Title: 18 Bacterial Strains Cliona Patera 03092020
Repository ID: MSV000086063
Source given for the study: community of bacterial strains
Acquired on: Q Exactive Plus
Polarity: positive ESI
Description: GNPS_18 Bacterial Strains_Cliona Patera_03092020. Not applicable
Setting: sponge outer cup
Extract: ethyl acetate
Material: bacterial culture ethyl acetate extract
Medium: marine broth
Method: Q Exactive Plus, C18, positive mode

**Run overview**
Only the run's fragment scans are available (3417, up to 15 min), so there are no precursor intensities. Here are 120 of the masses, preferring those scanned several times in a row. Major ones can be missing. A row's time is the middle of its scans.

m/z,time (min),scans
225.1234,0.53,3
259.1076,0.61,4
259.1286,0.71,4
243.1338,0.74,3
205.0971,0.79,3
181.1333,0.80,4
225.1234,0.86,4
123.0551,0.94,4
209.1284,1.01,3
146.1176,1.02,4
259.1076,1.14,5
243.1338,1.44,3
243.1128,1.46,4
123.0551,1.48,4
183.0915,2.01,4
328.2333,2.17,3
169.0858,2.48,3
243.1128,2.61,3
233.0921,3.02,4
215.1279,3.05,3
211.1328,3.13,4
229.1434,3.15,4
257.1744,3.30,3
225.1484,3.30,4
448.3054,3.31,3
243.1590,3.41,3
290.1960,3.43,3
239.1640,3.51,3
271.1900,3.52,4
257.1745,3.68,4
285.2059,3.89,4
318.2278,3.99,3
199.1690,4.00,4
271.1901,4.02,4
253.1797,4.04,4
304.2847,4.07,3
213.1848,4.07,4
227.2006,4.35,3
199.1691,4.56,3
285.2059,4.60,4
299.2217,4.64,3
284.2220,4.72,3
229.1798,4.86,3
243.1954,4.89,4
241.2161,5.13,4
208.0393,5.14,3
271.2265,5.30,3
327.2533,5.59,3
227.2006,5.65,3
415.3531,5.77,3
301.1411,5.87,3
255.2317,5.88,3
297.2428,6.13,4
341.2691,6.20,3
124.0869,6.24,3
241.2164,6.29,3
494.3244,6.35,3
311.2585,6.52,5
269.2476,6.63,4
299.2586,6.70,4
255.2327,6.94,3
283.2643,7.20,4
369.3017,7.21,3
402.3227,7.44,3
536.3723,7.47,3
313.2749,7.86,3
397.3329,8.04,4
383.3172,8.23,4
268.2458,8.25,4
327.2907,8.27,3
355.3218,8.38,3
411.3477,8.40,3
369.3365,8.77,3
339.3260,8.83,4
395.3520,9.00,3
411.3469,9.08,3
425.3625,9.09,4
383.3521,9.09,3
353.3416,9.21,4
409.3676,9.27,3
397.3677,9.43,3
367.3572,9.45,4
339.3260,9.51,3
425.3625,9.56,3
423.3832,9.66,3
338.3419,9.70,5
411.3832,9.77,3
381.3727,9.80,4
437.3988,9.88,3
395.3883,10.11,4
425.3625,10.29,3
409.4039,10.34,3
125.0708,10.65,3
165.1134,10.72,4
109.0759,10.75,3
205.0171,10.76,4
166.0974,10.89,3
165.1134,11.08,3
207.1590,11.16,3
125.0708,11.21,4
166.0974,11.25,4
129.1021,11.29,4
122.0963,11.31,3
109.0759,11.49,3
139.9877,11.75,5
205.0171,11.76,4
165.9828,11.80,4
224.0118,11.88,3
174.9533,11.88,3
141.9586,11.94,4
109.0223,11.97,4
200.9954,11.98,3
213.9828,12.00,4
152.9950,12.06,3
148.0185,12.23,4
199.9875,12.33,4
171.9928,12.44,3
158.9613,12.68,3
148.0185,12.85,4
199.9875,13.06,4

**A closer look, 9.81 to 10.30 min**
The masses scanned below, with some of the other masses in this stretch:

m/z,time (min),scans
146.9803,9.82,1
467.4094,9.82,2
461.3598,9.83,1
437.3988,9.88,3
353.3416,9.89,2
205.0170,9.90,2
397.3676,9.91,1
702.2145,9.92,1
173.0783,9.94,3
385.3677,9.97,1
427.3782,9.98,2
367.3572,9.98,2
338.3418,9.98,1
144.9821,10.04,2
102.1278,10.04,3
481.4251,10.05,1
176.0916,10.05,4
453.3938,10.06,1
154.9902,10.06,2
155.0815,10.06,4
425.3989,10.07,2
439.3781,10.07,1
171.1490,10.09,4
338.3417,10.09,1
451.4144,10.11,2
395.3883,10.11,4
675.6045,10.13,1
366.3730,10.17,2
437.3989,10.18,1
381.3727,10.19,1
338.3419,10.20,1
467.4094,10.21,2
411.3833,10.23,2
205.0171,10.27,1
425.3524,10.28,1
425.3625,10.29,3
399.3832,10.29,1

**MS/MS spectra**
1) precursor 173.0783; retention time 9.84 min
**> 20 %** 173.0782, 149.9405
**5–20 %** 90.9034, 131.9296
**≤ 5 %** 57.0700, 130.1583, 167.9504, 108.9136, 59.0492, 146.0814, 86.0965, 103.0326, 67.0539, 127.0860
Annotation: Best ion formula, uncertain: C6H14NaO4+.

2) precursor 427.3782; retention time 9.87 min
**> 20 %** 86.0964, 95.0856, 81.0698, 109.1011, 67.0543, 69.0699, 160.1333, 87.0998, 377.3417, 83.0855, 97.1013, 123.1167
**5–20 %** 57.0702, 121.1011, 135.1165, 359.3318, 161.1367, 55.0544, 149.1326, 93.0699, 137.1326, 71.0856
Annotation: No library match. Formula: undetermined. By mass alone: 149.1326 C11H17+, 137.1326 C10H17+, 135.1165 C10H15+, 123.1167 C9H15+, 121.1011 C9H13+, 109.1011 C8H13+, 97.1013 C7H13+, 95.0856 C7H11+, 93.0699 C7H9+, 86.0964 C5H12N+, 83.0855 C6H11+, 81.0698 C6H9+, 71.0856 C5H11+, 69.0699 C5H9+, 67.0543 C5H7+, 57.0702 C4H9+, 55.0544 C4H7+. Possible markers: 86.0964 (leucine or isoleucine immonium).

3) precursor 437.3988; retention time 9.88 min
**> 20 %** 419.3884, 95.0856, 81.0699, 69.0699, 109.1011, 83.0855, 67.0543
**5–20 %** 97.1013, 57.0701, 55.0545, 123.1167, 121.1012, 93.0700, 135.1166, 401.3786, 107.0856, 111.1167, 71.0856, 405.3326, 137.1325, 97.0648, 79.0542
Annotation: Composition C28H53O3+; not identified further. Confidence 0.97.
Fragment ions: 55.0545 C4H7+; 57.0701 C4H9+; 67.0543 C5H7+; 69.0699 C5H9+; 71.0856 C5H11+; 79.0542 C6H7+; 81.0699 C6H9+; 83.0855 C6H11+; 93.0700 C7H9+; 95.0856 C7H11+; 97.0648 C6H9O+; 97.1013 C7H13+; 107.0856 C8H11+; 109.1011 C8H13+; 111.1167 C8H15+; 121.1012 C9H13+; 123.1167 C9H15+; 135.1166 C10H15+; 137.1325 C10H17+; 401.3786 C28H49O+ (2 H2O lost); 419.3884 C28H51O2+ (H2O lost)

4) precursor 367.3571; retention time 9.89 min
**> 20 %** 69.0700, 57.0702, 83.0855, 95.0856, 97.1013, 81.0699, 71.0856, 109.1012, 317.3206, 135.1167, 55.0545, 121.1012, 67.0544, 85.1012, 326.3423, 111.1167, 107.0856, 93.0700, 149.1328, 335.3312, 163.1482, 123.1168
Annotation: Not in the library, but it fragments like FA 22:1 offset by +28.0313 = +C2H4. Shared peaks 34, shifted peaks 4. That gives C24H46O2 ([M+H]+). Reads as C2H4 more (chain two carbons longer, or two methyls).
Fragment ions: 55.0545 C4H7+; 57.0702 C4H9+; 67.0544 C5H7+; 69.0700 C5H9+; 71.0856 C5H11+; 81.0699 C6H9+; 83.0855 C6H11+; 85.1012 C6H13+; 93.0700 C7H9+; 95.0856 C7H11+; 97.1013 C7H13+; 107.0856 C8H11+; 109.1012 C8H13+; 111.1167 C8H15+; 121.1012 C9H13+; 123.1168 C9H15+; 135.1167 C10H15+; 149.1328 C11H17+; 163.1482 C12H19+

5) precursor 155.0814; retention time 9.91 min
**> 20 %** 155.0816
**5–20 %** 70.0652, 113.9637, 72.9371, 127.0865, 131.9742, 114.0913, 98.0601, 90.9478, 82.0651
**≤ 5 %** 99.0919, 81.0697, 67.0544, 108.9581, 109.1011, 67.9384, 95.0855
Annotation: Likely Cyclo-prolylglycine, O=C1NCC(=O)N2CCCC12 or a close isomer (C7H10N2O2, [M+H]+).

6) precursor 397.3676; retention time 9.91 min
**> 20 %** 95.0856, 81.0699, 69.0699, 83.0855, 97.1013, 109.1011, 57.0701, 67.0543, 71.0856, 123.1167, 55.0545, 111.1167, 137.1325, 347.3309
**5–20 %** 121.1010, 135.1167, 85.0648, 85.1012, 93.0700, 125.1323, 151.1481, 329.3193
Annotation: Composition C25H49O3+; not identified further. Confidence 1.00.
Fragment ions: 55.0545 C4H7+; 57.0701 C4H9+; 67.0543 C5H7+; 69.0699 C5H9+; 71.0856 C5H11+; 81.0699 C6H9+; 83.0855 C6H11+; 85.0648 C5H9O+; 85.1012 C6H13+; 93.0700 C7H9+; 95.0856 C7H11+; 97.1013 C7H13+; 109.1011 C8H13+; 111.1167 C8H15+; 121.1010 C9H13+; 123.1167 C9H15+; 125.1323 C9H17+; 135.1167 C10H15+; 137.1325 C10H17+; 151.1481 C11H19+; 329.3193 C24H41+; 347.3309 C24H43O+

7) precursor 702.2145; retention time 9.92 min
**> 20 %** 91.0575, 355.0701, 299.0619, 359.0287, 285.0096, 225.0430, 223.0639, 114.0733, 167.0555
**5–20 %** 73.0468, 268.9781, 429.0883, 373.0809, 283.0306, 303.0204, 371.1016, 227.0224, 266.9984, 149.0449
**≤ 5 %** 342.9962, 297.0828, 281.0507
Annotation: Likely siloxane background ion. Confidence 0.95.

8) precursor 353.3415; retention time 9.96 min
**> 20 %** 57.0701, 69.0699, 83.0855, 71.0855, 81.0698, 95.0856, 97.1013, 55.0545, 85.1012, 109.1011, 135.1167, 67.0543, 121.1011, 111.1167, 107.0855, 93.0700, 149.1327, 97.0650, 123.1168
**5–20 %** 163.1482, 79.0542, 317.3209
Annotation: Probably FA 23:1, C23H44O2, as [M+H]+. Confidence 0.83.
Fragment ions: 55.0545 C4H7+; 57.0701 C4H9+; 67.0543 C5H7+; 69.0699 C5H9+; 71.0855 C5H11+; 79.0542 C6H7+; 81.0698 C6H9+; 83.0855 C6H11+; 85.1012 C6H13+; 93.0700 C7H9+; 95.0856 C7H11+; 97.0650 C6H9O+; 97.1013 C7H13+; 107.0855 C8H11+; 109.1011 C8H13+; 111.1167 C8H15+; 121.1011 C9H13+; 123.1168 C9H15+; 135.1167 C10H15+; 149.1327 C11H17+; 163.1482 C12H19+; 317.3209 C23H41+ (2 H2O lost)

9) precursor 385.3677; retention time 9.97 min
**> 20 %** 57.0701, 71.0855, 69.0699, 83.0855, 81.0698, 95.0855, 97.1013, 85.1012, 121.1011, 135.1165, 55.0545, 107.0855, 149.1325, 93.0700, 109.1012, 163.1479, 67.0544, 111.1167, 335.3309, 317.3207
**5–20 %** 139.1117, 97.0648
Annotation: Ion C24H49O3+, likely [M+H]+ of C24H48O3; structure open. Confidence 0.99.
Fragment ions: 55.0545 C4H7+; 57.0701 C4H9+; 67.0544 C5H7+; 69.0699 C5H9+; 71.0855 C5H11+; 81.0698 C6H9+; 83.0855 C6H11+; 85.1012 C6H13+; 93.0700 C7H9+; 95.0855 C7H11+; 97.0648 C6H9O+; 97.1013 C7H13+; 107.0855 C8H11+; 109.1012 C8H13+; 111.1167 C8H15+; 121.1011 C9H13+; 135.1165 C10H15+; 139.1117 C9H15O+; 149.1325 C11H17+; 163.1479 C12H19+; 317.3207 C23H41+; 335.3309 C23H43O+

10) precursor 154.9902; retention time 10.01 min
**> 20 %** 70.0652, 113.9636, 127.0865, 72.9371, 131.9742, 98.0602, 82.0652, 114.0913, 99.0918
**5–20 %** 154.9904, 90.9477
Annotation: Likely iron adduct ion: FeC4H7N2O+. Confidence 0.95.

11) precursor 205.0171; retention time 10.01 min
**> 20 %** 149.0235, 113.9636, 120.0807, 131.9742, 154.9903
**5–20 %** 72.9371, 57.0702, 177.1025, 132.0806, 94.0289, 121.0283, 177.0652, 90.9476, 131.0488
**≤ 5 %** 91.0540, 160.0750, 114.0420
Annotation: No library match. Formula: undetermined.

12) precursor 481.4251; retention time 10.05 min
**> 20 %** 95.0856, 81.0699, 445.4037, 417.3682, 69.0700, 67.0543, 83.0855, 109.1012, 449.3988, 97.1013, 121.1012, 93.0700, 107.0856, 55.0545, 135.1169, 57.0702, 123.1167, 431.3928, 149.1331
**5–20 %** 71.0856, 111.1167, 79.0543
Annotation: A weak lead: FA 29:2;O2 methyl ester, C30H56O4, [M+H]+. Confidence 0.66.
Fragment ions: 55.0545 C4H7+; 57.0702 C4H9+; 67.0543 C5H7+; 69.0700 C5H9+; 71.0856 C5H11+; 79.0543 C6H7+; 81.0699 C6H9+; 83.0855 C6H11+; 93.0700 C7H9+; 95.0856 C7H11+; 97.1013 C7H13+; 107.0856 C8H11+; 109.1012 C8H13+; 111.1167 C8H15+; 121.1012 C9H13+; 123.1167 C9H15+; 135.1169 C10H15+; 149.1331 C11H17+; 445.4037 C30H53O2+ (2 H2O lost); 449.3988 C29H53O3+ (CH4O lost)

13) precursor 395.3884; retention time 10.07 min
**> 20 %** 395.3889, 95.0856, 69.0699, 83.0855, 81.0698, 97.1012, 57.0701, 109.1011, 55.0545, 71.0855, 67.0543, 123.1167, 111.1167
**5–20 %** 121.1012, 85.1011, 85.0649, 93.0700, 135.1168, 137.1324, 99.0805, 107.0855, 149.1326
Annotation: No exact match. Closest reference: FA 22:1 ([M+H]+ 339.3258), shifted by +56.0626 (+C4H8). 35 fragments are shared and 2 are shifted. So [M+H]+ of C26H50O2. Most simply C4H8 more (longer chain), position undetermined.
Fragment ions: 55.0545 C4H7+; 57.0701 C4H9+; 67.0543 C5H7+; 69.0699 C5H9+; 71.0855 C5H11+; 81.0698 C6H9+; 83.0855 C6H11+; 85.0649 C5H9O+; 85.1011 C6H13+; 93.0700 C7H9+; 95.0856 C7H11+; 97.1012 C7H13+; 99.0805 C6H11O+; 107.0855 C8H11+; 109.1011 C8H13+; 111.1167 C8H15+; 121.1012 C9H13+; 123.1167 C9H15+; 135.1168 C10H15+; 137.1324 C10H17+; 149.1326 C11H17+; 395.3889 C26H51O2+ precursor

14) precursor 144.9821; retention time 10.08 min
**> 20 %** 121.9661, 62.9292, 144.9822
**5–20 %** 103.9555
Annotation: Likely inorganic or metal-containing ion. Confidence 0.80.

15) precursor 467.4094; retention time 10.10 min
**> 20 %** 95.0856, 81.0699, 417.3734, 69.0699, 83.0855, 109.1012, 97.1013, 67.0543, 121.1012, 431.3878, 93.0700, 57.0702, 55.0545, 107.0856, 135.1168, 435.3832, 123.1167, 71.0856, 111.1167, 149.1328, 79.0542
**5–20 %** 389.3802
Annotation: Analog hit: MG 24:1 | [M+H]+ | delta +26.0157 | +C2H2. (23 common, 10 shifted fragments) Ion C29H55O4+, neutral C29H54O4. The scaffold is a hypothesis.
Fragment ions: 55.0545 C4H7+; 57.0702 C4H9+; 67.0543 C5H7+; 69.0699 C5H9+; 71.0856 C5H11+; 79.0542 C6H7+; 81.0699 C6H9+; 83.0855 C6H11+; 93.0700 C7H9+; 95.0856 C7H11+; 97.1013 C7H13+; 107.0856 C8H11+; 109.1012 C8H13+; 111.1167 C8H15+; 121.1012 C9H13+; 123.1167 C9H15+; 135.1168 C10H15+; 149.1328 C11H17+

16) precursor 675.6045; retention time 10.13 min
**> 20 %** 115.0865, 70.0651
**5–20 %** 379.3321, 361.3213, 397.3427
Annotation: Best ion formula, uncertain: C42H79N2O4+. Another ion of the same compound would help confirm this. Confidence 0.67.
Fragment ions: 70.0651 C4H8N+; 115.0865 C5H11N2O+; 361.3213 C23H41N2O+; 379.3321 C23H43N2O2+; 397.3427 C23H45N2O3+

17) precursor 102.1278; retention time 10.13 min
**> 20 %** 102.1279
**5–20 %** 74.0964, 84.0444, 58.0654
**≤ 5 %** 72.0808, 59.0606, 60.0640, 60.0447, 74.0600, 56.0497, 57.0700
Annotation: Likely Triethylamine, CCN(CC)CC (C6H15N, [M+H]+). Confidence 0.80.
Ranked candidates for C6H15N [M+H]+: 0.80 Triethylamine, CCN(CC)CC; 0.20 none of these
Fragment ions: 57.0700 C4H9+ (C2H7N lost); 58.0654 C3H8N+ (C3H8 lost); 72.0808 C4H10N+ (C2H6 lost); 74.0964 C4H12N+ (C2H4 lost); 102.1279 C6H16N+ precursor

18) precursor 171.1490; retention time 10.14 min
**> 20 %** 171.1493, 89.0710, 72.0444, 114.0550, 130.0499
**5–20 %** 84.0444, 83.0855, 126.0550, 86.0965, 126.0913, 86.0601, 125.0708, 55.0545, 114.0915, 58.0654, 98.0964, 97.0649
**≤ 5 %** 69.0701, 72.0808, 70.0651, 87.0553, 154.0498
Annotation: Ion C9H19N2O+, likely [M+H]+ of C9H18N2O; structure open. Confidence 0.79.
Ranked candidates for C9H18N2O [M+H]+: 0.42 3-Cyclohexyl-1,1-dimethylurea, CN(C)C(=O)NC1CCCCC1; 0.58 none of these
Fragment ions: 55.0545 C4H7+; 58.0654 C3H8N+; 69.0701 C5H9+; 70.0651 C4H8N+; 72.0444 C3H6NO+ (C6H13N lost); 72.0808 C4H10N+ (C5H9NO lost); 83.0855 C6H11+ (C3H8N2O lost); 84.0444 C4H6NO+ (C5H13N lost); 86.0601 C4H8NO+ (C5H11N lost); 86.0965 C5H12N+ (C4H7NO lost); 87.0553 C3H7N2O+ (C6H12 lost); 89.0710 C3H9N2O+ (C6H10 lost); 97.0649 C6H9O+ (C3H10N2 lost); 98.0964 C6H12N+ (C3H7NO lost); 114.0915 C6H12NO+ (C3H7N lost); 126.0913 C7H12NO+ (C2H7N lost); 171.1493 C9H19N2O+ precursor

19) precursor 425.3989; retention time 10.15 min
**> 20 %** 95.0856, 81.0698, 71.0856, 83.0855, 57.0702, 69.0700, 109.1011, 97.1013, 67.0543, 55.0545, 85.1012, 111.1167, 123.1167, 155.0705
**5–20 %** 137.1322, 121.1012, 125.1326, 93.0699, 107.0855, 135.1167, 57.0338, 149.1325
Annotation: Ion C27H53O3+, likely [M+H]+ of C27H52O3; structure open. Confidence 0.80.
Fragment ions: 55.0545 C4H7+; 57.0338 C3H5O+; 57.0702 C4H9+; 67.0543 C5H7+; 69.0700 C5H9+; 71.0856 C5H11+; 81.0698 C6H9+; 83.0855 C6H11+; 85.1012 C6H13+; 93.0699 C7H9+; 95.0856 C7H11+; 97.1013 C7H13+; 107.0855 C8H11+; 109.1011 C8H13+; 111.1167 C8H15+; 121.1012 C9H13+; 123.1167 C9H15+; 125.1326 C9H17+; 135.1167 C10H15+; 137.1322 C10H17+; 149.1325 C11H17+

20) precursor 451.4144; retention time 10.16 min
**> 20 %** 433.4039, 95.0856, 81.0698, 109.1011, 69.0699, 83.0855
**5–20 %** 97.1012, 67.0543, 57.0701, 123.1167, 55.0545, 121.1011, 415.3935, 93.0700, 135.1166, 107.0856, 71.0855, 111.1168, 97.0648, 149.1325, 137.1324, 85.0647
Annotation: Composition C29H55O3+; not identified further. Confidence 0.92.
Fragment ions: 55.0545 C4H7+; 57.0701 C4H9+; 67.0543 C5H7+; 69.0699 C5H9+; 71.0855 C5H11+; 81.0698 C6H9+; 83.0855 C6H11+; 85.0647 C5H9O+; 93.0700 C7H9+; 95.0856 C7H11+; 97.0648 C6H9O+; 97.1012 C7H13+; 107.0856 C8H11+; 109.1011 C8H13+; 111.1168 C8H15+; 121.1011 C9H13+; 123.1167 C9H15+; 135.1166 C10H15+; 137.1324 C10H17+; 149.1325 C11H17+; 415.3935 C29H51O+ (2 H2O lost); 433.4039 C29H53O2+ (H2O lost)

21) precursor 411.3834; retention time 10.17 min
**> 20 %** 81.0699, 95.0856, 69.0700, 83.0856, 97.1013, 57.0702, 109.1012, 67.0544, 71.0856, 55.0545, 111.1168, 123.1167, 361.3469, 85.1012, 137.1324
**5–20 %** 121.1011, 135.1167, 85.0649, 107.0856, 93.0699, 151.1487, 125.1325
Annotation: A weak lead: FA 26:1;O, C26H50O3, [M+H]+. Confidence 0.53.
Fragment ions: 55.0545 C4H7+; 57.0702 C4H9+; 67.0544 C5H7+; 69.0700 C5H9+; 71.0856 C5H11+; 81.0699 C6H9+; 83.0856 C6H11+; 85.0649 C5H9O+; 85.1012 C6H13+; 93.0699 C7H9+; 95.0856 C7H11+; 97.1013 C7H13+; 107.0856 C8H11+; 109.1012 C8H13+; 111.1168 C8H15+; 121.1011 C9H13+; 123.1167 C9H15+; 125.1325 C9H17+; 135.1167 C10H15+; 137.1324 C10H17+; 151.1487 C11H19+; 361.3469 C25H45O+

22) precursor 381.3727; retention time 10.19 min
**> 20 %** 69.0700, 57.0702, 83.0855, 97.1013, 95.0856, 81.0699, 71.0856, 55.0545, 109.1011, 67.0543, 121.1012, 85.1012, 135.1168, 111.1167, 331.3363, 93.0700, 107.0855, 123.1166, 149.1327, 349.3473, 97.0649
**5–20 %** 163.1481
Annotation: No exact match. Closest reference: FA 22:1 ([M+H]+ 339.3258), shifted by +42.0470 (+C3H6). 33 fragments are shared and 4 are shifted. Ion C25H49O2+, neutral C25H48O2. Suggests C3H6 more (longer chain).
Fragment ions: 55.0545 C4H7+; 57.0702 C4H9+; 67.0543 C5H7+; 69.0700 C5H9+; 71.0856 C5H11+; 81.0699 C6H9+; 83.0855 C6H11+; 85.1012 C6H13+; 93.0700 C7H9+; 95.0856 C7H11+; 97.0649 C6H9O+; 97.1013 C7H13+; 107.0855 C8H11+; 109.1011 C8H13+; 111.1167 C8H15+; 121.1012 C9H13+; 123.1166 C9H15+; 135.1168 C10H15+; 149.1327 C11H17+; 163.1481 C12H19+

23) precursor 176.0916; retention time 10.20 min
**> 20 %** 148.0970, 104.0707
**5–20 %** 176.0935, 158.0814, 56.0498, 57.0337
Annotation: Ion C7H14NO4+, likely [M+H]+ of C7H13NO4; structure open. Confidence 0.80. Class: Carboxylic acids and derivatives.
Ranked candidates for C7H13NO4 [M+H]+: 0.06 O=C1OCCC1NCC(O)CO (in silico); 0.05 O=C1OCCC1NC(CO)CO (in silico); 0.04 5,5-bis(hydroxymethyl)-3-methylmorpholin-2-one, CC1NC(CO)(CO)COC1=O; 0.85 none of these
Fragment ions: 56.0498 C3H6N+; 57.0337 C3H5O+; 104.0707 C4H10NO2+ (C3H4O2 lost); 148.0970 C6H14NO3+ (CO lost); 158.0814 C7H12NO3+ (H2O lost); 176.0935 C7H14NO4+ precursor

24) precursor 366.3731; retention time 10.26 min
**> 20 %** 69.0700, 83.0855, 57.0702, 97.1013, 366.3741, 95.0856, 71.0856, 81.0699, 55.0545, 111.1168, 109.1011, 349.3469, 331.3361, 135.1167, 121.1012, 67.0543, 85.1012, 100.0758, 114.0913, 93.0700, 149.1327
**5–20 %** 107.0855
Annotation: Ion C24H48NO+, likely [M+H]+ of C24H47NO; structure open. Confidence 0.95. Class: Fatty Acyls.
Fragment ions: 55.0545 C4H7+; 57.0702 C4H9+; 67.0543 C5H7+; 69.0700 C5H9+; 71.0856 C5H11+; 81.0699 C6H9+; 83.0855 C6H11+; 85.1012 C6H13+; 93.0700 C7H9+; 95.0856 C7H11+; 97.1013 C7H13+; 100.0758 C5H10NO+; 107.0855 C8H11+; 109.1011 C8H13+; 111.1168 C8H15+; 114.0913 C6H12NO+; 121.1012 C9H13+; 135.1167 C10H15+; 149.1327 C11H17+; 331.3361 C24H43+ (H2O + NH3 lost); 349.3469 C24H45O+ (NH3 lost); 366.3741 C24H48NO+ precursor

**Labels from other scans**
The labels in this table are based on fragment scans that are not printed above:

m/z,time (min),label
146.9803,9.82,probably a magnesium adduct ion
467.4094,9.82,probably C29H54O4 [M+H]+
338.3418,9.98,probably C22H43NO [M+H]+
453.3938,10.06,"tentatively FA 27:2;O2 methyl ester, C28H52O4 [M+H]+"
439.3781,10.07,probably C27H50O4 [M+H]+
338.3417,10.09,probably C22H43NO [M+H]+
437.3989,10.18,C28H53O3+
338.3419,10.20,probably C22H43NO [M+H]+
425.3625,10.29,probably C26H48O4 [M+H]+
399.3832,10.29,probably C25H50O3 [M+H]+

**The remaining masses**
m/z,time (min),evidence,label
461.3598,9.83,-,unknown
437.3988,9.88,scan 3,C28H53O3+
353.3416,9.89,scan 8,"likely FA 23:1, C23H44O2 [M+H]+"
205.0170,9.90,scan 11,unknown
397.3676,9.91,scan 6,C25H49O3+
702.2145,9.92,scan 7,probably a siloxane background ion
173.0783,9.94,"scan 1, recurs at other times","tentatively C6H14NaO4+ (perhaps background, or a peak's tail)"
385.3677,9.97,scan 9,probably C24H48O3 [M+H]+
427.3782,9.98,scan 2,unknown
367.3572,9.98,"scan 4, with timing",probably [M+H-H2O]+ of the molecule that gives 385.3677 (C24H48O3)
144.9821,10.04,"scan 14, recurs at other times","probably an inorganic or metal-containing ion (perhaps background, or a peak's tail)"
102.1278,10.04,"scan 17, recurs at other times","likely Triethylamine, C6H15N [M+H]+, usually a lab contaminant (perhaps background, or a peak's tail)"
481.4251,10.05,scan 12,"tentatively FA 29:2;O2 methyl ester, C30H56O4 [M+H]+"
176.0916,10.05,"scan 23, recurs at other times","probably C7H13NO4 [M+H]+ (perhaps background, or a peak's tail)"
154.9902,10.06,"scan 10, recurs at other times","probably an iron adduct ion (perhaps background, or a peak's tail)"
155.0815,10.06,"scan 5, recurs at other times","likely Cyclo-prolylglycine or an isomer, C7H10N2O2 [M+H]+ (perhaps background, or a peak's tail)"
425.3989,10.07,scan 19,probably C27H52O3 [M+H]+
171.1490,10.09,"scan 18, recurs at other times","probably C9H18N2O [M+H]+ (perhaps background, or a peak's tail)"
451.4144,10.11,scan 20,C29H55O3+
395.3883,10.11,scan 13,probably C26H50O2 [M+H]+
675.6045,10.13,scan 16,tentatively C42H79N2O4+
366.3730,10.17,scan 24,probably C24H47NO [M+H]+
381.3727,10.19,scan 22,probably C25H48O2 [M+H]+
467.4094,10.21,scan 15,probably C29H54O4 [M+H]+
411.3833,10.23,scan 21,"tentatively FA 26:1;O, C26H50O3 [M+H]+"
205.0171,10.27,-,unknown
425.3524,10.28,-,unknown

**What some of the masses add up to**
- At 9.97 min, 2 masses probably come from one molecule, C24H48O3: 385.3677 [M+H]+ and 367.3572 [M+H-H2O]+.